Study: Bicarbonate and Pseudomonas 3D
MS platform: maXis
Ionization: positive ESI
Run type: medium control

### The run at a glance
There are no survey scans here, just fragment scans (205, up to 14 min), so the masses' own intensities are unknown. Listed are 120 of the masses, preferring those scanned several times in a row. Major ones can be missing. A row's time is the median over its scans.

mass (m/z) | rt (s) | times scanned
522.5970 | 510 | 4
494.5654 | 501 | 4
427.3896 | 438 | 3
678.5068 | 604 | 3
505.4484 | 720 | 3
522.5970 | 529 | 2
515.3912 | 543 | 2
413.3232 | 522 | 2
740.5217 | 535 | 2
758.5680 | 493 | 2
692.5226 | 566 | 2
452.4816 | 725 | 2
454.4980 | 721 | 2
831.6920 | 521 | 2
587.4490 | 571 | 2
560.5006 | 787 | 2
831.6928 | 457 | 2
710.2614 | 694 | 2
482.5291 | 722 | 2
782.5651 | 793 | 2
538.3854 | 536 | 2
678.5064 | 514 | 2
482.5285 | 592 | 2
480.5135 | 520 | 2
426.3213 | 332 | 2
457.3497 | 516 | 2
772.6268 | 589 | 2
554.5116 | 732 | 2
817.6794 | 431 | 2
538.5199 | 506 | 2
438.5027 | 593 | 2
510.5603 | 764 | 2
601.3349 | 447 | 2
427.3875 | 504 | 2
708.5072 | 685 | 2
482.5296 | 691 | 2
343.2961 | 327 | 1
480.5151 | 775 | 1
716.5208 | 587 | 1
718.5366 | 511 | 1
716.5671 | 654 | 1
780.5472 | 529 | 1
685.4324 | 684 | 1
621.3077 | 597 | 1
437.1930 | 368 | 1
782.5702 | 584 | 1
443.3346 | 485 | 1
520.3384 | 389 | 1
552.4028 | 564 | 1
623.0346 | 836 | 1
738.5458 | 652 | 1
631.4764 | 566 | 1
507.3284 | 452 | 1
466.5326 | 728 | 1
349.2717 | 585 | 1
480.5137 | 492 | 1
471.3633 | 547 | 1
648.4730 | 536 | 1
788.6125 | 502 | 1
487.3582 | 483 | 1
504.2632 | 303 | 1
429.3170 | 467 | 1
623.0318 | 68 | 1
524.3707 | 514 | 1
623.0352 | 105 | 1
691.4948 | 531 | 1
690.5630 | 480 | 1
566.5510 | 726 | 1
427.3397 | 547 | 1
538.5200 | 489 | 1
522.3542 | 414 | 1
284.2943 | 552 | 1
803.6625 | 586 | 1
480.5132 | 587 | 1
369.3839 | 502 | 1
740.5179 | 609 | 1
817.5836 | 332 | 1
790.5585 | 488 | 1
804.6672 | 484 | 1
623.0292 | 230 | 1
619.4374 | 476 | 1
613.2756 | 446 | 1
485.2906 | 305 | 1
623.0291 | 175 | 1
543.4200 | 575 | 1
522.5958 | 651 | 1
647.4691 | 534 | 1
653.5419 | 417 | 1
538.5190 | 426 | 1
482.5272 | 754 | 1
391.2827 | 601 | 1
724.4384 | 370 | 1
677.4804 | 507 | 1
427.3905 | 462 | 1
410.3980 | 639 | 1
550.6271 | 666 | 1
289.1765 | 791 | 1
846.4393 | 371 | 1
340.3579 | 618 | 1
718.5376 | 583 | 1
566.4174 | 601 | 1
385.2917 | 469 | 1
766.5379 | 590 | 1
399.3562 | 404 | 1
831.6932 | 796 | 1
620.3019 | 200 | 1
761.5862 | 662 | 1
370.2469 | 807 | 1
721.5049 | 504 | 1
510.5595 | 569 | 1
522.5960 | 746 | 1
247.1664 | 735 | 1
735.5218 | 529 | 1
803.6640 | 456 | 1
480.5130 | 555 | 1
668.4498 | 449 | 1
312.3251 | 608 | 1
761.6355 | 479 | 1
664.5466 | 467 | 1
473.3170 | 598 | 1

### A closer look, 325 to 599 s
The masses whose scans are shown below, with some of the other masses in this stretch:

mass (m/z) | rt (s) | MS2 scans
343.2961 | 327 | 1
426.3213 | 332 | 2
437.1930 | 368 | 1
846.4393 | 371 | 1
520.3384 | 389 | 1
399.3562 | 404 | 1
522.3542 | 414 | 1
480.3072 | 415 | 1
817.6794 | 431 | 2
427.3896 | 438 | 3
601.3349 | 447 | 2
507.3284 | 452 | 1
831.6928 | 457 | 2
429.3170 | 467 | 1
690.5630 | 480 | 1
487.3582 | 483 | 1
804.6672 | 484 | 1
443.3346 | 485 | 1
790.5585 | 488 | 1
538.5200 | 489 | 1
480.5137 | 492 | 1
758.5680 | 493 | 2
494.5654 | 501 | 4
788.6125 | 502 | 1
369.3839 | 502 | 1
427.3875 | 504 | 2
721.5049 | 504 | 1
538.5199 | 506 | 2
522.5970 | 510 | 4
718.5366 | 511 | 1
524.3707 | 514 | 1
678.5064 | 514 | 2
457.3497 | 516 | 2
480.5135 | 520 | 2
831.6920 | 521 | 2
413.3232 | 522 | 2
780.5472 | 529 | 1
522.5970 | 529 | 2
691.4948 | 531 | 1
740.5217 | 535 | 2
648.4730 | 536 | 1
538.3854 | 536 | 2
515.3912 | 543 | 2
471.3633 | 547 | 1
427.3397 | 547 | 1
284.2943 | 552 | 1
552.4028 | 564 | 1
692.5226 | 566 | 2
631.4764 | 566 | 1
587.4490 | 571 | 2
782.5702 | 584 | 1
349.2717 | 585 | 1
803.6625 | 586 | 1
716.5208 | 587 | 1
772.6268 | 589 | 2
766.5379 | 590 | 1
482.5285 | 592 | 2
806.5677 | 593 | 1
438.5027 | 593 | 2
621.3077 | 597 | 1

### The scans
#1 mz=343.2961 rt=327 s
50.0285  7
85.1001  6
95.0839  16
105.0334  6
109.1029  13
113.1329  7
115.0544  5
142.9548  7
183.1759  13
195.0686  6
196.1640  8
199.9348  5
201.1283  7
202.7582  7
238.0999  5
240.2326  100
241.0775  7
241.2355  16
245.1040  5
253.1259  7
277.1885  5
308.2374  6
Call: Ion formula C19H39N2O3+; adduct and structure open. Class: Carboxylic acids and derivatives.
Assigned peaks:
  85.1001 C6H13+
  105.0334 C7H5O+
  113.1329 C8H17+
  115.0544 C9H7+
  240.2326 C15H30NO+

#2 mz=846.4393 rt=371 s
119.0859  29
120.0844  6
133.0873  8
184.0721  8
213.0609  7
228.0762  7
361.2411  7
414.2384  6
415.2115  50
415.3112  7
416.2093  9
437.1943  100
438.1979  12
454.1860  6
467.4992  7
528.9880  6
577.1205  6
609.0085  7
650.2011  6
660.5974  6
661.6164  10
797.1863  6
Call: Tentative composition C48H64NO12+. This ion alone may not settle the call.
Assigned peaks:
  119.0859 C9H11+
  213.0609 C6H13O8+
  415.2115 C24H31O6+
  437.1943 C26H29O6+
  454.1860 C25H28NO7+

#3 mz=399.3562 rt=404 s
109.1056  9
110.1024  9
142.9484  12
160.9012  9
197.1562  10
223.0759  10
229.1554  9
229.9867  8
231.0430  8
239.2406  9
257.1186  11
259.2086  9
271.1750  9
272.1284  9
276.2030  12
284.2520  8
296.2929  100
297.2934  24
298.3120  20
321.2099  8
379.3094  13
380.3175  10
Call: Tentative composition C23H47N2O3+.
Assigned peaks:
  229.1554 C11H21N2O3+
  296.2929 C19H38NO+
  298.3120 C19H40NO+
Ranked candidates for C23H46N2O3 [M+H]+:
  pendecamaine, CCCCCCCCCCCCCCCC(=O)NCCC[N+](C)(C)CC(=O)[O-]: 0.46
  none of these: 0.54

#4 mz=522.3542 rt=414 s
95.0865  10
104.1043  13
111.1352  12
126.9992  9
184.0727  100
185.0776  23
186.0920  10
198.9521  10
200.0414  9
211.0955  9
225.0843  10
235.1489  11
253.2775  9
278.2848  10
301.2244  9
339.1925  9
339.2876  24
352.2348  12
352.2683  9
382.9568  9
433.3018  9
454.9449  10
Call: Tentative composition C26H53NO7P+. Class: Glycerophospholipids.
Assigned peaks:
  95.0865 C7H11+
  184.0727 C5H15NO4P+
  186.0920 C12H12NO+
  211.0955 C11H15O4+
  235.1489 C18H19+
  278.2848 C19H36N+
  339.1925 C15H32O6P+
  339.2876 C21H39O3+

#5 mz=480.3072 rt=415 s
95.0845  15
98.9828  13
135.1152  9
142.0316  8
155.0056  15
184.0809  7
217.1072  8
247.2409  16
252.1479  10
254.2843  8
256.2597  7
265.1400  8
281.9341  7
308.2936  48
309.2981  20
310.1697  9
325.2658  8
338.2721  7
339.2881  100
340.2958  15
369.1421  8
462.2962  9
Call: [M+H]+ of LPE 18:1, C23H46NO7P (rule-based lipid annotation). The chain is known only by its carbons and double bonds.
Assigned peaks:
  95.0845 C7H11+
  98.9828 H4O4P+
  247.2409 C18H31+
  254.2843 C17H36N+
  308.2936 C20H38NO+
  339.2881 C21H39O3+
  462.2962 C23H45NO6P+

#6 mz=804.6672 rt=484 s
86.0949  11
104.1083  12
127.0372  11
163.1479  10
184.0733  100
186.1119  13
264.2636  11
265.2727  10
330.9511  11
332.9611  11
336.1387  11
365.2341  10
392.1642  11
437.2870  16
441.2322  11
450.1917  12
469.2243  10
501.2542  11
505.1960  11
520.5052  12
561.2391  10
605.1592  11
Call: By mass alone: 163.1479 C12H19+. No formula scored well. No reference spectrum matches.

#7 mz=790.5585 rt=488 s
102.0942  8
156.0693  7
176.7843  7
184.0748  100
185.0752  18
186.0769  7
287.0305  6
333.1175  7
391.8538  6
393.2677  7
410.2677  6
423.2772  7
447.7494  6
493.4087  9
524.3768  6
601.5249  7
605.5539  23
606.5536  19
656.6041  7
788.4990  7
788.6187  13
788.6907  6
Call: Tentative composition C42H81NO10P+. Class: Glycerophospholipids.
Assigned peaks:
  184.0748 C12H10NO+
  287.0305 C11H12O7P+
  493.4087 C27H57O7+
  605.5539 C39H73O4+
  606.5536 C35H77NO4P+

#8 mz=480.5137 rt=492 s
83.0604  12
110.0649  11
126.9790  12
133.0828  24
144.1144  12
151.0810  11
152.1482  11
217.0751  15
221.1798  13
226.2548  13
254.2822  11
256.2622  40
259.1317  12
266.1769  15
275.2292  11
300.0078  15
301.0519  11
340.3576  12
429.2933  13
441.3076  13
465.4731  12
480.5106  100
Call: Tentative composition C32H66NO+. Some main peaks are unassigned, so the spectrum may be mixed.

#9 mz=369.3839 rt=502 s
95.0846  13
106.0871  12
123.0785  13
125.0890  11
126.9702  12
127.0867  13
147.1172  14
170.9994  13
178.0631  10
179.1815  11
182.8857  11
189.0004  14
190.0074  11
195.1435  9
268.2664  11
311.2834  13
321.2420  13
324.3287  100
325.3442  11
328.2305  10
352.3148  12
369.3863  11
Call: Tentative composition C23H49N2O+.

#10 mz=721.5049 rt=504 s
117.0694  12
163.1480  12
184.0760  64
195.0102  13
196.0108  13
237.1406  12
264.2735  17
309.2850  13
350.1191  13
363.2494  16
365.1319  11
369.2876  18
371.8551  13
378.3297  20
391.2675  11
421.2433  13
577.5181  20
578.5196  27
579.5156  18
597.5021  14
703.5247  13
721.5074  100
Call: By mass alone: 163.1480 C12H19+, 117.0694 C9H9+. No formula scored well. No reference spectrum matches.

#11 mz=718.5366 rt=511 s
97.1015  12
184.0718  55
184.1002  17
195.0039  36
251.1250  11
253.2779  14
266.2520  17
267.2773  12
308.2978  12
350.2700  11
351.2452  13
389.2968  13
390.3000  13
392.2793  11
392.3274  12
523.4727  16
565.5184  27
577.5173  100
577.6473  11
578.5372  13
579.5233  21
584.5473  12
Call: Tentative composition C39H77NO8P+. Class: Glycerophospholipids.
Assigned peaks:
  97.1015 C7H13+
  184.0718 C5H15NO4P+
  195.0039 C5H8O6P+
  350.2700 C21H36NO3+
  390.3000 C24H40NO3+
  392.2793 C23H38NO4+
  523.4727 C33H63O4+
  565.5184 C36H69O4+
  577.5173 C37H69O4+

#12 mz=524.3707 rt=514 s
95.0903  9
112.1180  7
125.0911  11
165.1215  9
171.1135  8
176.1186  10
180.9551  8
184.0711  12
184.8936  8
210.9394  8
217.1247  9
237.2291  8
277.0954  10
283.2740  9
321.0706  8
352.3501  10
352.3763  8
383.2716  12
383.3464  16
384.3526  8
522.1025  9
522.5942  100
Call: Tentative composition C26H55NO7P+.

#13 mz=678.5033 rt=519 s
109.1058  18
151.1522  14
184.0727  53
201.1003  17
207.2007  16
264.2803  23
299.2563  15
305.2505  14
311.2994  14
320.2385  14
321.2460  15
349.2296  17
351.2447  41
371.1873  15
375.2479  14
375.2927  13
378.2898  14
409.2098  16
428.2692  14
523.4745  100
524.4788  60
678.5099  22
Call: Precursor ion composition C36H73NO8P+; no structure assigned.
Assigned peaks:
  184.0727 C5H15NO4P+
  299.2563 C18H35O3+
  320.2385 C23H30N+
  321.2460 C23H31N+•
  523.4745 C33H63O4+
  678.5099 C36H73NO8P+ precursor

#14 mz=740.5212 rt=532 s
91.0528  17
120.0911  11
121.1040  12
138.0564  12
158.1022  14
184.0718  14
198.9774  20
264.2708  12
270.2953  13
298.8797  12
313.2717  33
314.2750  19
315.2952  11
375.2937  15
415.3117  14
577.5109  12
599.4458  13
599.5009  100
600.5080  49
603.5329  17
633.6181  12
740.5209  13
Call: Ion formula C41H75NO8P+; adduct and structure open. Class: Glycerophospholipids.
Assigned peaks:
  184.0718 C5H15NO4P+
  198.9774 C7H4O5P+
  313.2717 C19H37O3+
  375.2937 C27H37N+•
  599.4458 C34H64O6P+
  599.5009 C39H67O4+
  600.5080 C35H71NO4P+
  603.5329 C39H71O4+
  740.5209 C41H75NO8P+ precursor

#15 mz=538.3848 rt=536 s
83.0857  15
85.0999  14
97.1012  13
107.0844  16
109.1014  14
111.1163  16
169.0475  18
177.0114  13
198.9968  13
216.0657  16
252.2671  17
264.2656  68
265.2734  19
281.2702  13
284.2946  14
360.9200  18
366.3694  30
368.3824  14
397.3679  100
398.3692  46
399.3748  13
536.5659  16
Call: Lipid: LPE 22:0 (C27H56NO7P, [M+H]+).
Assigned peaks:
  83.0857 C6H11+
  85.0999 C6H13+
  97.1012 C7H13+
  107.0844 C8H11+
  109.1014 C8H13+
  111.1163 C8H15+
  252.2671 C17H34N+
  284.2946 C18H38NO+
  397.3679 C25H49O3+

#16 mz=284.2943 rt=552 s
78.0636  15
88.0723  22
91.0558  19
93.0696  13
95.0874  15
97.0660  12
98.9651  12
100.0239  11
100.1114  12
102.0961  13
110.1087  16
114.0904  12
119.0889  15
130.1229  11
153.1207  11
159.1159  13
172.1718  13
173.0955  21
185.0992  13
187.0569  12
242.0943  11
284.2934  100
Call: Tentative composition C18H38NO+. This scan alone may not settle the call. Some main peaks are unassigned, so the spectrum may be mixed.

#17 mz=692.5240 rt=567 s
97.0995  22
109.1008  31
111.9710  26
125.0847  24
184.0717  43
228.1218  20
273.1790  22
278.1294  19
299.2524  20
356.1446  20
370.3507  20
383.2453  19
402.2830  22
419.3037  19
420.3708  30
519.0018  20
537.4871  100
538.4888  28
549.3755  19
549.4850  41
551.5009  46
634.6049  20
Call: Tentative composition C37H75NO8P+. Class: Glycerophospholipids.
Assigned peaks:
  109.1008 C8H13+
  184.0717 C5H15NO4P+
  228.1218 C11H18NO4+
  537.4871 C34H65O4+
  549.4850 C35H65O4+
  551.5009 C35H67O4+

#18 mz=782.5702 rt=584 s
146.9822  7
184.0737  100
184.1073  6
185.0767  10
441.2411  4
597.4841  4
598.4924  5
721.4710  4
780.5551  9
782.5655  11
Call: Tentative composition C44H81NO8P+. Class: Glycerophospholipids.
Assigned peaks:
  184.0737 C5H15NO4P+
  441.2411 C23H38O6P+
  598.4924 C35H69NO4P+
  782.5655 C44H81NO8P+ precursor

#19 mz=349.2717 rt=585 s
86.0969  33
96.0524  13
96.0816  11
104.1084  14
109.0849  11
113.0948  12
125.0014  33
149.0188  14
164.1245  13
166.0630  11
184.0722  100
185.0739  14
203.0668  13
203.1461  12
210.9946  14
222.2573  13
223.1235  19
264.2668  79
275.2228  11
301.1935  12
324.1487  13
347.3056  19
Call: By mass alone: 96.0816 C6H10N+, 86.0969 C5H12N+. No formula scored well. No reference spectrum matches.

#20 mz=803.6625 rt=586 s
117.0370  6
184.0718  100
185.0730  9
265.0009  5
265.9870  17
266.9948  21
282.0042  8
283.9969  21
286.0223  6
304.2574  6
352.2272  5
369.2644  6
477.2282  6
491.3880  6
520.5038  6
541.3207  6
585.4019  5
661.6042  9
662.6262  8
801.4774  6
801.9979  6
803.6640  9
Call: Tentative composition C45H92N2O7P+.
Assigned peaks:
  184.0718 C5H15NO4P+
  352.2272 C23H30NO2+
  491.3880 C27H56O5P+
  803.6640 C45H92N2O7P+ precursor

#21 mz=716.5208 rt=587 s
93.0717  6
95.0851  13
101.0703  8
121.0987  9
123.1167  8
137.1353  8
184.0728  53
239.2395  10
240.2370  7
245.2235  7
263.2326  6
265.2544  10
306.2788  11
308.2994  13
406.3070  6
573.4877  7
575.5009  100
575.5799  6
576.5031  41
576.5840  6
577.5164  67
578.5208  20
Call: Ion formula C39H75NO8P+; adduct and structure open. Class: Glycerophospholipids.
Assigned peaks:
  95.0851 C7H11+
  123.1167 C9H15+
  184.0728 C5H15NO4P+
  306.2788 C20H36NO+
  406.3070 C21H45NO4P+
  573.4877 C37H65O4+
  575.5009 C37H67O4+
  577.5164 C37H69O4+

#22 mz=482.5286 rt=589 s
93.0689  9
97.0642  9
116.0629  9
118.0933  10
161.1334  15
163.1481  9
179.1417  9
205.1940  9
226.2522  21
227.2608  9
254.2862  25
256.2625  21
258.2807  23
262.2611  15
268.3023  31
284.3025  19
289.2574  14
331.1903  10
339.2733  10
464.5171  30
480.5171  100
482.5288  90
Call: Ion formula C32H68NO+; adduct and structure open. This scan alone may not settle the call.

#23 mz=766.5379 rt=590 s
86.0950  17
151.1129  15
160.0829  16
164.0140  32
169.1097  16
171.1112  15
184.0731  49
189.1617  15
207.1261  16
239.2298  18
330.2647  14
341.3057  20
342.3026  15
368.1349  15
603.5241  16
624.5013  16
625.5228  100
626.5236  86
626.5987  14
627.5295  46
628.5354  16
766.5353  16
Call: Tentative composition C43H77NO8P+. Class: Glycerophospholipids.
Assigned peaks:
  184.0731 C5H15NO4P+
  207.1261 C12H17NO2+•
  330.2647 C18H36NO4+
  341.3057 C21H41O3+
  625.5228 C41H69O4+
  626.5236 C37H73NO4P+
  766.5353 C43H77NO8P+ precursor

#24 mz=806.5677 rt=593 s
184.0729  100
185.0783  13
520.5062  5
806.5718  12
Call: Lipid: PC 38:6 (C46H80NO8P, [M+H]+).
Assigned peaks:
  184.0729 C5H15NO4P+
  520.5062 C34H66NO2+
  806.5718 C46H81NO8P+ precursor

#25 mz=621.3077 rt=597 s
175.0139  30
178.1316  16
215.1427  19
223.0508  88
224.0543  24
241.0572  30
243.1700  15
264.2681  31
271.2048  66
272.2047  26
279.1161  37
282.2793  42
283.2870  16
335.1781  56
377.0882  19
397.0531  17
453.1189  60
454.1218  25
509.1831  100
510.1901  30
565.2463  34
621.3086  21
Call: Ion C33H51O7P2+, likely [M+H]+ of C33H50O7P2; structure open.
Assigned peaks:
  175.0139 C6H8O4P+
  215.1427 C15H19O+
  271.2048 C19H27O+
  377.0882 C15H23O7P2+
  453.1189 C21H27O7P2+
  509.1831 C25H35O7P2+
  510.1901 C25H36O7P2+•
  565.2463 C29H43O7P2+
  621.3086 C33H51O7P2+ precursor
Ranked candidates for C33H50O7P2 [M+H]+:
  CC(C)(C)c1ccc(OP2OCC3(CO2)COP(=O)(Oc2ccc(C(C)(C)C)cc2C(C)(C)C)OC3)c(C(C)(C)C)c1: 0.45
  none of these: 0.55

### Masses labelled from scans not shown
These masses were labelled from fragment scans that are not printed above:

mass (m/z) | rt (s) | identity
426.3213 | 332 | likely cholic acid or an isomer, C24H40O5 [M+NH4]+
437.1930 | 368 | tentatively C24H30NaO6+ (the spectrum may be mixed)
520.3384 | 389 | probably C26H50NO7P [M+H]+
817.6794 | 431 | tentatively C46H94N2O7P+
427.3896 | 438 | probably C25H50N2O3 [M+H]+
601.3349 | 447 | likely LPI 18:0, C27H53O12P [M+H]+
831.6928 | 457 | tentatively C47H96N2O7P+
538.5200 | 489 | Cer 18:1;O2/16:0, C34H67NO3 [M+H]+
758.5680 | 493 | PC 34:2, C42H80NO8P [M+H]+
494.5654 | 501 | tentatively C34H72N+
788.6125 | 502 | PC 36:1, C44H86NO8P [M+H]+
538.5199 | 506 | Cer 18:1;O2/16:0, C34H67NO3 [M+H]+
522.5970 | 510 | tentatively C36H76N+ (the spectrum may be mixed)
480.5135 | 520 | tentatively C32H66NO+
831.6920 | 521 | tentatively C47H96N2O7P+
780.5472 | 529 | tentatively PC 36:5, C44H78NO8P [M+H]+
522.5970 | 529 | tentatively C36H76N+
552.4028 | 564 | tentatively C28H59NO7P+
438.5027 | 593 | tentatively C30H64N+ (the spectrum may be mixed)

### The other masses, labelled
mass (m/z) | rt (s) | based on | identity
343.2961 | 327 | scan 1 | C19H39N2O3+
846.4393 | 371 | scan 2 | tentatively C48H64NO12+
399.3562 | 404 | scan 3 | tentatively C23H47N2O3+
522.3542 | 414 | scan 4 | tentatively C26H53NO7P+
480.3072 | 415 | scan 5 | LPE 18:1, C23H46NO7P [M+H]+
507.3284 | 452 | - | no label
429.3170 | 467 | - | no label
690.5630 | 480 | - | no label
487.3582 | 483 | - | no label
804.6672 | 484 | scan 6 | no label
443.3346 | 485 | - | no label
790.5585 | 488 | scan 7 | tentatively C42H81NO10P+
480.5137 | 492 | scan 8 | tentatively C32H66NO+ (the spectrum may be mixed)
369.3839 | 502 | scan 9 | tentatively C23H49N2O+
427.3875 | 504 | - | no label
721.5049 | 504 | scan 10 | no label
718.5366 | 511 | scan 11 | tentatively C39H77NO8P+
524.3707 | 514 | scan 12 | tentatively C26H55NO7P+
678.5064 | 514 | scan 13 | C36H73NO8P+
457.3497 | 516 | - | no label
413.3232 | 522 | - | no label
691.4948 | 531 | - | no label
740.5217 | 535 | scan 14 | C41H75NO8P+
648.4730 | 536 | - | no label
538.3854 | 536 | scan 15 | LPE 22:0, C27H56NO7P [M+H]+
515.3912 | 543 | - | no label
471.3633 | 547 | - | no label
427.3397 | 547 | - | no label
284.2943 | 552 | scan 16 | tentatively C18H38NO+ (the spectrum may be mixed)
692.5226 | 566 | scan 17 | tentatively C37H75NO8P+
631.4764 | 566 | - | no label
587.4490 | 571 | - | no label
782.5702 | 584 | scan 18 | tentatively C44H81NO8P+
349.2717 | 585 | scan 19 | no label
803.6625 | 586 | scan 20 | tentatively C45H92N2O7P+
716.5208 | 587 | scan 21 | C39H75NO8P+
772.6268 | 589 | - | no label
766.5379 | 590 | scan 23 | tentatively C43H77NO8P+
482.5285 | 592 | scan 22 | probably C32H68NO+
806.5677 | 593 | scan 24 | PC 38:6, C46H80NO8P [M+H]+
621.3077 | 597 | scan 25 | probably C33H50O7P2 [M+H]+